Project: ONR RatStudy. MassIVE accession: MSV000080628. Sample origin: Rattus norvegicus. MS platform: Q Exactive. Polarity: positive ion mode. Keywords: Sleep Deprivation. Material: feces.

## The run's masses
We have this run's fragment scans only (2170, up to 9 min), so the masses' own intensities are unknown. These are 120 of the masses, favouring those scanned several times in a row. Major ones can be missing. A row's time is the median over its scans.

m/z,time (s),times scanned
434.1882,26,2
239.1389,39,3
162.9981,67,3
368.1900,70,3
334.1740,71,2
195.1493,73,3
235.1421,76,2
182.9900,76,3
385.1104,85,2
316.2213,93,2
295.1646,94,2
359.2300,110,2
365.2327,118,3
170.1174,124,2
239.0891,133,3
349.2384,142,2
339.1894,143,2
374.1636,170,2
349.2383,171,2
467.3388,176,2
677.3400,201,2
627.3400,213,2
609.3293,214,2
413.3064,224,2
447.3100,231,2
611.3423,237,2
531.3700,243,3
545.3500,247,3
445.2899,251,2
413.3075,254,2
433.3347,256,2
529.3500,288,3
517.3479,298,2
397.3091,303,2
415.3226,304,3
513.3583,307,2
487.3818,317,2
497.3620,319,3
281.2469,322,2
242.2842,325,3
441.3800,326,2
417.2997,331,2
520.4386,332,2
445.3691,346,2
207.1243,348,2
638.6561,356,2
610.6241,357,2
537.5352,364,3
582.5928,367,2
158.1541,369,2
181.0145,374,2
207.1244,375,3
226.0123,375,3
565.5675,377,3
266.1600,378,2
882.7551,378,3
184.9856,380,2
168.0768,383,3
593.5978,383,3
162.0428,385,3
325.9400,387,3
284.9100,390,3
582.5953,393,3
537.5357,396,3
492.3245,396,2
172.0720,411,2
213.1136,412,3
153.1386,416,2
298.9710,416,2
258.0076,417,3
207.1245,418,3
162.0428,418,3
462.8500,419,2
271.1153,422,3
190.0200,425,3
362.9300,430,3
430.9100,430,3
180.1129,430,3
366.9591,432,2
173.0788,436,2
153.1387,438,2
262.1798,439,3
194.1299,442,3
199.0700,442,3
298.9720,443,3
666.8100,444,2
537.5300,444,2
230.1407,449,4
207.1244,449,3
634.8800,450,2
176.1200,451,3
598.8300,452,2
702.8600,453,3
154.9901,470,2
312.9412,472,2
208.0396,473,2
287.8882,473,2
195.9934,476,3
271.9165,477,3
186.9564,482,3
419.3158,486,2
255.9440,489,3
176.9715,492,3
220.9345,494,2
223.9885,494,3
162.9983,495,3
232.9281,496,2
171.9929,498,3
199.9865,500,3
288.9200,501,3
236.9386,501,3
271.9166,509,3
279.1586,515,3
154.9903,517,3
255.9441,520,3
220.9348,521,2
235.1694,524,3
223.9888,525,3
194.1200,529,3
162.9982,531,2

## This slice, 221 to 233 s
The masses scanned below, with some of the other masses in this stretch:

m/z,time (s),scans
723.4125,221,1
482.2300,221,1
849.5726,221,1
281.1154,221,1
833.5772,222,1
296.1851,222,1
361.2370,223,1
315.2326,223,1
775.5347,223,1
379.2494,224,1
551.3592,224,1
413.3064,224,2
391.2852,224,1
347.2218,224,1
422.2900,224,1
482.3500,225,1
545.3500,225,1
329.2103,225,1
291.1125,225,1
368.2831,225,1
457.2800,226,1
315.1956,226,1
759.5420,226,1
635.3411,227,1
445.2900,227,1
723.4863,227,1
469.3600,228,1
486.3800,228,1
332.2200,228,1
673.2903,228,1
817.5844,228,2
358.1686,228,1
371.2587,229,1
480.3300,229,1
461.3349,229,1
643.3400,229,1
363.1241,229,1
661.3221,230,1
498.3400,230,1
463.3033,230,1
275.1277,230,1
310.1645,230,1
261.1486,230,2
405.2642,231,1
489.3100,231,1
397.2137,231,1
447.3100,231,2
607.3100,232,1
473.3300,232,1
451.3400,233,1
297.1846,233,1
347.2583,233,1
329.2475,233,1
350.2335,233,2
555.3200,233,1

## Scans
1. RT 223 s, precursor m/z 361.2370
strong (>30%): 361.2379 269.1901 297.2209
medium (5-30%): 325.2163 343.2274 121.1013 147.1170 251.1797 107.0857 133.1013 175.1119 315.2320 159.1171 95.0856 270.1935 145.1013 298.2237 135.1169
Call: Ion C22H33O4+, likely [M+H]+ of C22H32O4; structure open. Confidence 0.84. Likely class: Steroids and steroid derivatives.
Annotated peaks:
- 361.2379 = C22H33O4+ precursor
- 343.2274 = C22H31O3+ loss of H2O
- 325.2163 = C22H29O2+ loss of 2 H2O
- 315.2320 = C21H31O2+ loss of CH2O2
- 297.2209 = C21H29O+ loss of CH2O2 + H2O
- 269.1901 = C19H25O+ loss of C3H8O3
- 251.1797 = C19H23+
- 175.1119 = C12H15O+ loss of C10H18O3
- 159.1171 = C12H15+
- 147.1170 = C11H15+
- 145.1013 = C11H13+
- 135.1169 = C10H15+
- 133.1013 = C10H13+
- 121.1013 = C9H13+
- 107.0857 = C8H11+
- 95.0856 = C7H11+
Ranked candidates for C22H32O4 [M+H]+:
- CC(C(=O)O)C1CCC2C3CCC4CC5CCC4(C)C3(O5)C(=O)CC12C (0.09)
- CC(C(=O)O)C1CCC2C3CCC4CC(=O)CCC4(C)C3C(=O)CC12C (0.04)
- CC(C(=O)O)C1CCC2C3CC(=O)C4CC(=O)CCC4(C)C3CCC12C (in silico) (0.03)
- not listed (0.84)

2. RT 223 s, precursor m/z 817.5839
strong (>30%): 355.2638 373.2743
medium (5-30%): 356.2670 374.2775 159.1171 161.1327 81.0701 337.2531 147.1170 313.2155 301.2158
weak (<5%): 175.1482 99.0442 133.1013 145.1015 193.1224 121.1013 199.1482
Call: Ion formula C48H81O10+; adduct and structure open. Confidence 1.00.
Annotated peaks:
- 373.2743 = C24H37O3+
- 355.2638 = C24H35O2+
- 337.2531 = C24H33O+
- 313.2155 = C21H29O2+
- 301.2158 = C20H29O2+
- 199.1482 = C15H19+
- 193.1224 = C12H17O2+
- 175.1482 = C13H19+
- 161.1327 = C12H17+
- 159.1171 = C12H15+
- 147.1170 = C11H15+
- 145.1015 = C11H13+
- 133.1013 = C10H13+
- 121.1013 = C9H13+
- 99.0442 = C5H7O2+
- 81.0701 = C6H9+

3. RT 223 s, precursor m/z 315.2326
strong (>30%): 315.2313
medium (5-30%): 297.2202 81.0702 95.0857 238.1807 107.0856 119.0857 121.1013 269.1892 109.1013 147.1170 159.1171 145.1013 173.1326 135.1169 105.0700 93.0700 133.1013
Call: Ion formula C21H31O2+; adduct and structure open. Confidence 1.00.
Annotated peaks:
- 315.2313 = C21H31O2+ precursor
- 297.2202 = C21H29O+ loss of H2O
- 269.1892 = C19H25O+ loss of C2H6O
- 173.1326 = C13H17+ loss of C8H14O2
- 159.1171 = C12H15+ loss of C9H16O2
- 147.1170 = C11H15+ loss of C10H16O2
- 145.1013 = C11H13+ loss of C10H18O2
- 135.1169 = C10H15+ loss of C11H16O2
- 133.1013 = C10H13+ loss of C11H18O2
- 121.1013 = C9H13+ loss of C12H18O2
- 119.0857 = C9H11+ loss of C12H20O2
- 109.1013 = C8H13+
- 107.0856 = C8H11+
- 105.0700 = C8H9+
- 95.0857 = C7H11+
- 93.0700 = C7H9+
- 81.0702 = C6H9+

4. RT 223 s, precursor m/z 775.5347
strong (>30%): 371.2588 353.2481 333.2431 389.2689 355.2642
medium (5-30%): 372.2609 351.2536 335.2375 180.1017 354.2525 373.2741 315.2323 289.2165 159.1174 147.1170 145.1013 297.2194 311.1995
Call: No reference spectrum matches. No formula scored well. By mass alone: 159.1174 C12H15+, 147.1170 C11H15+, 145.1013 C11H13+.

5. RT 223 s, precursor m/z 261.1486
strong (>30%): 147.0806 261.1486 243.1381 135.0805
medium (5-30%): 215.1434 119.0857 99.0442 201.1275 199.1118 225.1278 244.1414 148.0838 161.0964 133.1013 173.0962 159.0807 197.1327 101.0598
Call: Ion formula C16H21O3+; adduct and structure open. Confidence 1.00.
Annotated peaks:
- 261.1486 = C16H21O3+ precursor
- 243.1381 = C16H19O2+ loss of H2O
- 225.1278 = C16H17O+ loss of 2 H2O
- 215.1434 = C15H19O+ loss of CH2O2
- 201.1275 = C14H17O+ loss of C2H4O2
- 199.1118 = C14H15O+ loss of C2H6O2
- 197.1327 = C15H17+ loss of CH2O2 + H2O
- 173.0962 = C12H13O+ loss of C4H8O2
- 161.0964 = C11H13O+ loss of C5H8O2
- 159.0807 = C11H11O+ loss of C5H10O2
- 147.0806 = C10H11O+ loss of C6H10O2
- 135.0805 = C9H11O+ loss of C7H10O2
- 133.1013 = C10H13+ loss of C6H8O3
- 119.0857 = C9H11+ loss of C7H10O3
- 101.0598 = C5H9O2+ loss of C11H12O
- 99.0442 = C5H7O2+ loss of C11H14O

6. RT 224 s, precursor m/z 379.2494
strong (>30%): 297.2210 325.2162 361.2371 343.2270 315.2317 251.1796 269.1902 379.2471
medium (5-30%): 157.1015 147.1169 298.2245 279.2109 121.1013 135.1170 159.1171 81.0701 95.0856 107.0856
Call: Ion C22H35O5+, likely [M+H]+ of C22H34O5; structure open. Confidence 0.97.
Annotated peaks:
- 379.2471 = C22H35O5+ precursor
- 361.2371 = C22H33O4+ loss of H2O
- 343.2270 = C22H31O3+ loss of 2 H2O
- 325.2162 = C22H29O2+ loss of 3 H2O
- 315.2317 = C21H31O2+ loss of CH2O2 + H2O
- 297.2210 = C21H29O+
- 279.2109 = C21H27+
- 269.1902 = C19H25O+
- 251.1796 = C19H23+
- 159.1171 = C12H15+
- 157.1015 = C12H13+
- 147.1169 = C11H15+
- 135.1170 = C10H15+
- 121.1013 = C9H13+
- 107.0856 = C8H11+
- 95.0856 = C7H11+
- 81.0701 = C6H9+

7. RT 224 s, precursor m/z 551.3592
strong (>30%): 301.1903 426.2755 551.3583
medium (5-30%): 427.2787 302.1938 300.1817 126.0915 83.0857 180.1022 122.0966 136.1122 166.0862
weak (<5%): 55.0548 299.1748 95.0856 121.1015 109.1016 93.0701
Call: Tentative composition C32H47N4O4+. Confidence 0.50.
Annotated peaks:
- 551.3583 = C32H47N4O4+ precursor
- 426.2755 = C25H36N3O3+ loss of C7H11NO
- 301.1903 = C18H25N2O2+
- 300.1817 = C18H24N2O2+•
- 180.1022 = C10H14NO2+
- 166.0862 = C9H12NO2+
- 136.1122 = C9H14N+
- 126.0915 = C7H12NO+
- 122.0966 = C8H12N+
- 83.0857 = C6H11+
- 55.0548 = C4H7+

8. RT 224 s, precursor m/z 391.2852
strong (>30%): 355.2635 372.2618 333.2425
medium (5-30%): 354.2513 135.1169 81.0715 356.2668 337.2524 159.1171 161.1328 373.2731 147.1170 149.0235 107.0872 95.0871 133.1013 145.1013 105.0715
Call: Ion formula C24H39O4+; adduct and structure open. Confidence 0.99. Likely class: Steroids and steroid derivatives.
Annotated peaks:
- 373.2731 = C24H37O3+ loss of H2O
- 355.2635 = C24H35O2+ loss of 2 H2O
- 337.2524 = C24H33O+ loss of 3 H2O
- 333.2425 = C21H33O3+ loss of C3H6O
- 161.1328 = C12H17+
- 159.1171 = C12H15+
- 149.0235 = C8H5O3+
- 147.1170 = C11H15+
- 145.1013 = C11H13+
- 135.1169 = C10H15+
- 133.1013 = C10H13+
Ranked candidates for C24H38O4 [M+H]+:
- CC(CCC(=O)O)C1CCC2C3CC(=O)C4CC(O)CCC4(C)C3CCC12C (0.07)
- 3beta,7beta-Dihydroxychol-5-en-24-oic Acid, CC(CCC(=O)O)C1CCC2C3C(O)C=C4CC(O)CCC4(C)C3CCC12C (0.04)
- not listed (0.89)

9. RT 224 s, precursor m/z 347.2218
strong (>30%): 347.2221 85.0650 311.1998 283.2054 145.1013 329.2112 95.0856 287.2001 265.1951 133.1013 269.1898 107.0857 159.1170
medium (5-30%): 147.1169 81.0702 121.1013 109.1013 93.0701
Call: Ion C21H31O4+, likely [M+H]+ of C21H30O4; structure open. Confidence 0.82.
Annotated peaks:
- 347.2221 = C21H31O4+ precursor
- 329.2112 = C21H29O3+ loss of H2O
- 311.1998 = C21H27O2+ loss of 2 H2O
- 287.2001 = C19H27O2+ loss of C2H4O2
- 283.2054 = C20H27O+ loss of CH2O2 + H2O
- 269.1898 = C19H25O+ loss of C2H6O3
- 265.1951 = C20H25+
- 159.1170 = C12H15+ loss of C9H16O4
- 147.1169 = C11H15+
- 145.1013 = C11H13+
- 133.1013 = C10H13+
- 121.1013 = C9H13+
- 109.1013 = C8H13+
- 107.0857 = C8H11+
- 95.0856 = C7H11+
- 93.0701 = C7H9+
- 85.0650 = C5H9O+
- 81.0702 = C6H9+

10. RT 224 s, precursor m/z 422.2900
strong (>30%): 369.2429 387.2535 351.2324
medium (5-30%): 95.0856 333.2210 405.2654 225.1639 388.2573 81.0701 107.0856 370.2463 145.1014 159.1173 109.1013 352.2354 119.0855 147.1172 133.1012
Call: [M+NH4]+ of C24H36O5; a weak lead is 3a-7,12-diketo-cholanic-acid, CC(CCC(=O)O)C1CCC2C3C(=O)CC4CC(O)CCC4(C)C3CC(=O)C12C or something close to it. Confidence 0.64.
Annotated peaks:
- 405.2654 = C24H37O5+ loss of NH3
- 387.2535 = C24H35O4+ loss of H2O + NH3
- 369.2429 = C24H33O3+ loss of 2 H2O + NH3
- 351.2324 = C24H31O2+
- 333.2210 = C24H29O+
- 225.1639 = C17H21+
- 159.1173 = C12H15+
- 147.1172 = C11H15+
- 145.1014 = C11H13+
- 133.1012 = C10H13+
- 119.0855 = C9H11+
- 109.1013 = C8H13+
- 107.0856 = C8H11+
- 95.0856 = C7H11+
- 81.0701 = C6H9+
Ranked candidates for C24H36O5 [M+NH4]+:
- 3a-7,12-diketo-cholanic-acid, CC(CCC(=O)O)C1CCC2C3C(=O)CC4CC(O)CCC4(C)C3CC(=O)C12C (0.33)
- 3alpha-Hydroxy-1,7-dioxo-5beta-cholan-24-oic Acid, CC(CCC(=O)O)C1CCC2C3C(=O)CC4CC(O)CC(=O)C4(C)C3CCC12C (0.05)
- CC(CCC(=O)O)C1CCC2C3CC(=O)C4CC(=O)CCC4(C)C3CC(O)C12C (0.03)
- not listed (0.59)

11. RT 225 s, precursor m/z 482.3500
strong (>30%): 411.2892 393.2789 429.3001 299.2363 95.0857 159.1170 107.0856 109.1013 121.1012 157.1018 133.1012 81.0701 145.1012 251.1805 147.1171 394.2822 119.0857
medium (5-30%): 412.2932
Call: Ion C27H48NO6+, likely [M+NH4]+ of C27H44O6; structure open. This scan alone may not settle the call. Confidence 0.91.
Annotated peaks:
- 429.3001 = C27H41O4+ loss of 2 H2O + NH3
- 411.2892 = C27H39O3+
- 393.2789 = C27H37O2+
- 251.1805 = C19H23+
- 159.1170 = C12H15+
- 157.1018 = C12H13+
- 147.1171 = C11H15+
- 145.1012 = C11H13+
- 133.1012 = C10H13+
- 121.1012 = C9H13+
- 119.0857 = C9H11+
- 109.1013 = C8H13+
- 107.0856 = C8H11+
- 95.0857 = C7H11+
- 81.0701 = C6H9+

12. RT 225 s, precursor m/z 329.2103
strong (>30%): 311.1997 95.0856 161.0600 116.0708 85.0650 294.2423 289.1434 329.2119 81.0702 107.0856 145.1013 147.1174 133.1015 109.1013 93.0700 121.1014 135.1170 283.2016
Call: Tentative composition C21H29O3+. Confidence 0.53.
Annotated peaks:
- 329.2119 = C21H29O3+ precursor
- 311.1997 = C21H27O2+ loss of H2O
- 161.0600 = C10H9O2+ loss of C11H20O
- 147.1174 = C11H15+ loss of C10H14O3
- 145.1013 = C11H13+ loss of C10H16O3
- 135.1170 = C10H15+ loss of C11H14O3
- 133.1015 = C10H13+ loss of C11H16O3
- 121.1014 = C9H13+
- 109.1013 = C8H13+
- 107.0856 = C8H11+
- 95.0856 = C7H11+
- 93.0700 = C7H9+
- 85.0650 = C5H9O+
- 81.0702 = C6H9+

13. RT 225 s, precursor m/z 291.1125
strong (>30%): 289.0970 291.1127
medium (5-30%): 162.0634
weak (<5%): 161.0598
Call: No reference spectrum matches. Formula candidates: C18H15N2O2+ 0.89. Top candidate: [M+H]+ of C18H14N2O2.

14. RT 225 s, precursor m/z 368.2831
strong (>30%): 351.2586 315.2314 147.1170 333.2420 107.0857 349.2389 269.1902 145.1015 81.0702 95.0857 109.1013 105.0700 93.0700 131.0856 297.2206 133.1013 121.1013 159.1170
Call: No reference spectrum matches. No formula scored well. By mass alone: 159.1170 C12H15+, 147.1170 C11H15+, 145.1015 C11H13+, 133.1013 C10H13+, 131.0856 C10H11+, 121.1013 C9H13+, 109.1013 C8H13+, 107.0857 C8H11+, 105.0700 C8H9+, 95.0857 C7H11+, 93.0700 C7H9+, 81.0702 C6H9+.

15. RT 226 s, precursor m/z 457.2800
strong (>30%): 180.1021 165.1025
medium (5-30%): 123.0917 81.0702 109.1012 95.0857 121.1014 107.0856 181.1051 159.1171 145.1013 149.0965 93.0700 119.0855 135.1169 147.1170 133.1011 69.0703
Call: Tentative composition C25H37N4O4+. Confidence 0.51.
Annotated peaks:
- 180.1021 = C10H14NO2+
- 165.1025 = C9H13N2O+
- 159.1171 = C12H15+
- 149.0965 = C10H13O+
- 147.1170 = C11H15+
- 145.1013 = C11H13+
- 135.1169 = C10H15+
- 133.1011 = C10H13+
- 123.0917 = C7H11N2+
- 121.1014 = C9H13+
- 119.0855 = C9H11+
- 109.1012 = C8H13+
- 107.0856 = C8H11+
- 95.0857 = C7H11+
- 93.0700 = C7H9+
- 81.0702 = C6H9+
- 69.0703 = C5H9+

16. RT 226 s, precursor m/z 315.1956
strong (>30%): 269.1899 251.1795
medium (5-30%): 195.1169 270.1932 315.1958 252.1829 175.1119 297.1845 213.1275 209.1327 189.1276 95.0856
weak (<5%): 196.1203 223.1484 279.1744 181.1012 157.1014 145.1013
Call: Ion formula C20H27O3+; adduct and structure open. Confidence 1.00.
Annotated peaks:
- 315.1958 = C20H27O3+ precursor
- 297.1845 = C20H25O2+ loss of H2O
- 269.1899 = C19H25O+ loss of CH2O2
- 251.1795 = C19H23+ loss of CH2O2 + H2O
- 223.1484 = C17H19+ loss of C3H8O3
- 213.1275 = C15H17O+ loss of C5H10O2
- 209.1327 = C16H17+ loss of C4H10O3
- 195.1169 = C15H15+ loss of C5H12O3
- 189.1276 = C13H17O+ loss of C7H10O2
- 175.1119 = C12H15O+ loss of C8H12O2
- 95.0856 = C7H11+

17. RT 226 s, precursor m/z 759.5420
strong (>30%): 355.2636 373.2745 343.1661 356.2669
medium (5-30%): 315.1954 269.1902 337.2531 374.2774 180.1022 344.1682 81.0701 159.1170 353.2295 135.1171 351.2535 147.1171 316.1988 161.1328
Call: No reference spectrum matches. No formula scored well. By mass alone: 161.1328 C12H17+, 159.1170 C12H15+, 147.1171 C11H15+, 135.1171 C10H15+, 81.0701 C6H9+.

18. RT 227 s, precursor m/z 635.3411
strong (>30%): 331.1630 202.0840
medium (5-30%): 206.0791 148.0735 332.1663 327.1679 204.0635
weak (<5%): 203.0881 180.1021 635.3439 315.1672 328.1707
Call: Ion C33H48N4NaO7+, likely [M+Na]+ of C33H48N4O7; structure open. This ion alone may not settle the call. Confidence 0.81.
Annotated peaks:
- 635.3439 = C33H48N4NaO7+ precursor
- 206.0791 = C9H13NNaO3+
- 204.0635 = C9H11NNaO3+
- 202.0840 = C10H13NNaO2+
- 148.0735 = C7H11NNaO+

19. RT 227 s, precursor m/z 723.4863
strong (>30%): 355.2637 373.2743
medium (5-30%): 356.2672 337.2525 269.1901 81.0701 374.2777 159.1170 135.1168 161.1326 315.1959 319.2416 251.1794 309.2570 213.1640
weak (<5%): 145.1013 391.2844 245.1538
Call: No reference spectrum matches. No formula scored well. By mass alone: 161.1326 C12H17+, 159.1170 C12H15+, 135.1168 C10H15+, 81.0701 C6H9+.

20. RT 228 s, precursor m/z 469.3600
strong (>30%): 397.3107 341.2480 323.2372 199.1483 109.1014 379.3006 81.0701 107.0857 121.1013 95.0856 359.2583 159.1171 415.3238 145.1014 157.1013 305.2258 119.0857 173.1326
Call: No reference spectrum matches. No formula scored well. By mass alone: 173.1326 C13H17+, 159.1171 C12H15+, 157.1013 C12H13+, 145.1014 C11H13+, 121.1013 C9H13+, 119.0857 C9H11+, 109.1014 C8H13+, 107.0857 C8H11+, 95.0856 C7H11+, 81.0701 C6H9+.

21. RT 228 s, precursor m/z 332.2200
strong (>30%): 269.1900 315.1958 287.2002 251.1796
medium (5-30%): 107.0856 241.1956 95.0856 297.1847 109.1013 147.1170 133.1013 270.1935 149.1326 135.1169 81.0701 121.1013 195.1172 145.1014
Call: Ion C20H30NO3+, likely [M+NH4]+ of C20H26O3; structure open. Confidence 0.86.
Annotated peaks:
- 315.1958 = C20H27O3+ loss of NH3
- 297.1847 = C20H25O2+ loss of H2O + NH3
- 287.2002 = C19H27O2+ loss of CH3NO
- 269.1900 = C19H25O+ loss of CH5NO2
- 251.1796 = C19H23+
- 241.1956 = C18H25+ loss of C2H5NO3
- 149.1326 = C11H17+ loss of C9H13NO3
- 147.1170 = C11H15+ loss of C9H15NO3
- 145.1014 = C11H13+ loss of C9H17NO3
- 135.1169 = C10H15+ loss of C10H15NO3
- 133.1013 = C10H13+ loss of C10H17NO3
- 121.1013 = C9H13+
- 109.1013 = C8H13+
- 107.0856 = C8H11+
- 95.0856 = C7H11+
- 81.0701 = C6H9+

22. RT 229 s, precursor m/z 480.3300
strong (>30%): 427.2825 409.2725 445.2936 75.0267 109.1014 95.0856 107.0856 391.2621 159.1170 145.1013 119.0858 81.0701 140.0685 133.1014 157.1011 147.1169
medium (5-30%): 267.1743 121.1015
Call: Ion formula C27H46NO6+; adduct and structure open. Confidence 0.99.
Annotated peaks:
- 445.2936 = C27H41O5+ loss of H2O + NH3
- 427.2825 = C27H39O4+ loss of 2 H2O + NH3
- 409.2725 = C27H37O3+
- 391.2621 = C27H35O2+
- 159.1170 = C12H15+
- 157.1011 = C12H13+
- 147.1169 = C11H15+
- 145.1013 = C11H13+
- 133.1014 = C10H13+
- 121.1015 = C9H13+
- 119.0858 = C9H11+
- 109.1014 = C8H13+
- 107.0856 = C8H11+
- 95.0856 = C7H11+
- 81.0701 = C6H9+

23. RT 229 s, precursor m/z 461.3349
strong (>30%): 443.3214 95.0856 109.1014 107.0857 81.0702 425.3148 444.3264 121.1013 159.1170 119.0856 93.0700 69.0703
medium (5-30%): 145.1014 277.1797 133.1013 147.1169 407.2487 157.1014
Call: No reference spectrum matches. No formula scored well. Losses from the precursor: 2 H2O to 425.3148. By mass alone: 159.1170 C12H15+, 157.1014 C12H13+, 147.1169 C11H15+, 145.1014 C11H13+, 133.1013 C10H13+, 121.1013 C9H13+, 119.0856 C9H11+, 109.1014 C8H13+, 107.0857 C8H11+, 95.0856 C7H11+, 93.0700 C7H9+, 81.0702 C6H9+, 69.0703 C5H9+.

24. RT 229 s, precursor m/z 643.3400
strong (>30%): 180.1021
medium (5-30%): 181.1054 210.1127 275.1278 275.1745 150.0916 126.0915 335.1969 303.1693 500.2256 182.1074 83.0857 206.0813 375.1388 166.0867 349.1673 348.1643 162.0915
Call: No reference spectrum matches. No formula scored well. By mass alone: 83.0857 C6H11+.

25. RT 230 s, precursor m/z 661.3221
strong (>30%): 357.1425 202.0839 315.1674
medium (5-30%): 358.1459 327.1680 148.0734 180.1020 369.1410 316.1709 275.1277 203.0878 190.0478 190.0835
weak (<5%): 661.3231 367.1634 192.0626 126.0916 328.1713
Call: Ion C34H46N4NaO8+, likely [M+Na]+ of C34H46N4O8; structure open. Confidence 0.79. Likely class: Tetrapyrroles and derivatives.
Annotated peaks:
- 661.3231 = C34H46N4NaO8+ precursor
- 202.0839 = C10H13NNaO2+
- 190.0478 = C8H9NNaO3+
- 180.1020 = C10H14NO2+
- 148.0734 = C7H11NNaO+

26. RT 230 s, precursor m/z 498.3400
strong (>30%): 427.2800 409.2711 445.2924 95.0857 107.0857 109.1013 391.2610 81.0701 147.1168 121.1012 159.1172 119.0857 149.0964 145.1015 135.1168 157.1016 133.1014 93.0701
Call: Tentative composition C27H48NO7+. This ion alone may not settle the call. Confidence 0.89.
Annotated peaks:
- 445.2924 = C27H41O5+ loss of 2 H2O + NH3
- 159.1172 = C12H15+
- 157.1016 = C12H13+
- 149.0964 = C10H13O+
- 147.1168 = C11H15+
- 145.1015 = C11H13+
- 135.1168 = C10H15+
- 133.1014 = C10H13+
- 121.1012 = C9H13+
- 119.0857 = C9H11+
- 109.1013 = C8H13+
- 107.0857 = C8H11+
- 95.0857 = C7H11+
- 93.0701 = C7H9+
- 81.0701 = C6H9+

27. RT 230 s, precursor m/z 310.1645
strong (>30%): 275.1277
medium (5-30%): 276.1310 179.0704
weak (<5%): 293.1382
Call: Tentative composition C16H24NO5+. Confidence 0.60.
Annotated peaks:
- 293.1382 = C16H21O5+ loss of NH3
- 275.1277 = C16H19O4+ loss of H2O + NH3
- 179.0704 = C10H11O3+ loss of C6H13NO2

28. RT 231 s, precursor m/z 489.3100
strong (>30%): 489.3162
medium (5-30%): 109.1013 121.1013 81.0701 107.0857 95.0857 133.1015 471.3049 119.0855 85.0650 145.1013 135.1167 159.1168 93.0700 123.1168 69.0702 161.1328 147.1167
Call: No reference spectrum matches. No formula scored well. By mass alone: 161.1328 C12H17+, 159.1168 C12H15+, 147.1167 C11H15+, 145.1013 C11H13+, 135.1167 C10H15+, 133.1015 C10H13+, 123.1168 C9H15+, 121.1013 C9H13+, 119.0855 C9H11+, 109.1013 C8H13+, 107.0857 C8H11+, 95.0857 C7H11+, 93.0700 C7H9+, 81.0701 C6H9+, 69.0702 C5H9+.

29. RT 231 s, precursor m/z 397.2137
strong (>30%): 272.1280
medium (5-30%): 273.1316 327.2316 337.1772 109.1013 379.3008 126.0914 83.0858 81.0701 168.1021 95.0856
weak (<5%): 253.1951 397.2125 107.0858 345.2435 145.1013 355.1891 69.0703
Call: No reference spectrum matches. No formula scored well. By mass alone: 109.1013 C8H13+, 95.0856 C7H11+, 83.0858 C6H11+, 81.0701 C6H9+.

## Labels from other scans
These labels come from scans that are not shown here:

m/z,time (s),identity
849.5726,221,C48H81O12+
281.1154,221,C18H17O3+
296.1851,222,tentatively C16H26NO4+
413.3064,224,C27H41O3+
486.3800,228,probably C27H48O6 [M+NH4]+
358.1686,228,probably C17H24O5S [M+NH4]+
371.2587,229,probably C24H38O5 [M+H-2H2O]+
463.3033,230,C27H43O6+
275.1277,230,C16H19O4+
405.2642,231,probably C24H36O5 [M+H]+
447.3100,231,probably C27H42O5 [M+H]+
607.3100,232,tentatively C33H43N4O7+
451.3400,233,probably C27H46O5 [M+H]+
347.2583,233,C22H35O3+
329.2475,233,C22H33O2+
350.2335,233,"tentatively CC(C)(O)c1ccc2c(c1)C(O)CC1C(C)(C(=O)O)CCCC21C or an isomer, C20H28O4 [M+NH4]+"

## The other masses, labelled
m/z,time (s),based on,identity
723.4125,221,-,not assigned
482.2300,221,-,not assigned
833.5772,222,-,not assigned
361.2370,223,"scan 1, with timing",probably [M+H-H2O]+ of the molecule that gives 379.2494 (C22H34O5)
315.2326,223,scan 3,C21H31O2+
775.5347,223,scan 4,not assigned
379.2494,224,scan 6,probably C22H34O5 [M+H]+
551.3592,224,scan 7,tentatively C32H47N4O4+
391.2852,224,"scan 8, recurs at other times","C24H39O4+ (perhaps background, or a peak's tail)"
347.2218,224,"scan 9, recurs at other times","probably C21H30O4 [M+H]+ (perhaps background, or a peak's tail)"
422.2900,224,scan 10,"tentatively 3a-7,12-diketo-cholanic-acid or an isomer, C24H36O5 [M+NH4]+"
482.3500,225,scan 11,probably C27H44O6 [M+NH4]+
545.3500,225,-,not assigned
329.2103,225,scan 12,tentatively C21H29O3+
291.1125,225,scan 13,not assigned
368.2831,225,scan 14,not assigned
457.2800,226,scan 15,tentatively C25H37N4O4+
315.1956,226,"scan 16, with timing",probably [M+H]+ of the molecule that gives 332.2200 (C20H26O3)
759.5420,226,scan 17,not assigned
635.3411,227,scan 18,probably C33H48N4O7 [M+Na]+
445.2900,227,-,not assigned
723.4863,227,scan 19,not assigned
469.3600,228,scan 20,not assigned
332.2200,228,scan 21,probably C20H26O3 [M+NH4]+
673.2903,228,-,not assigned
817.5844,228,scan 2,C48H81O10+
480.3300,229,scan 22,C27H46NO6+
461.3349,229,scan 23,not assigned
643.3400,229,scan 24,not assigned
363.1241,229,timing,probably [M+Na]+ of the molecule that gives 358.1686 (C17H24O5S)
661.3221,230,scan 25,probably C34H46N4O8 [M+Na]+
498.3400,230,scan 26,tentatively C27H48NO7+
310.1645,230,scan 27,tentatively C16H24NO5+
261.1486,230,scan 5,C16H21O3+
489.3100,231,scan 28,not assigned
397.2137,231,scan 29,not assigned
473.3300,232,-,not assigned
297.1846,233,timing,probably [M+H-2H2O]+ of the molecule that gives 350.2335 (C20H28O4)
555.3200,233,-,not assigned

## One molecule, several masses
- At 224 s, 2 masses probably come from one molecule, C22H34O5: 379.2494 [M+H]+ and 361.2370 [M+H-H2O]+.
- At 228 s, 2 masses probably come from one molecule, C20H26O3: 332.2200 [M+NH4]+ and 315.1956 [M+H]+.
- At 228 s, 2 masses probably come from one molecule, C17H24O5S: 358.1686 [M+NH4]+ and 363.1241 [M+Na]+.
- At 233 s, 2 masses probably come from one molecule, tentatively CC(C)(O)c1ccc2c(c1)C(O)CC1C(C)(C(=O)O)CCCC21C or an isomer (C20H28O4): 350.2335 [M+NH4]+ and 297.1846 [M+H-2H2O]+.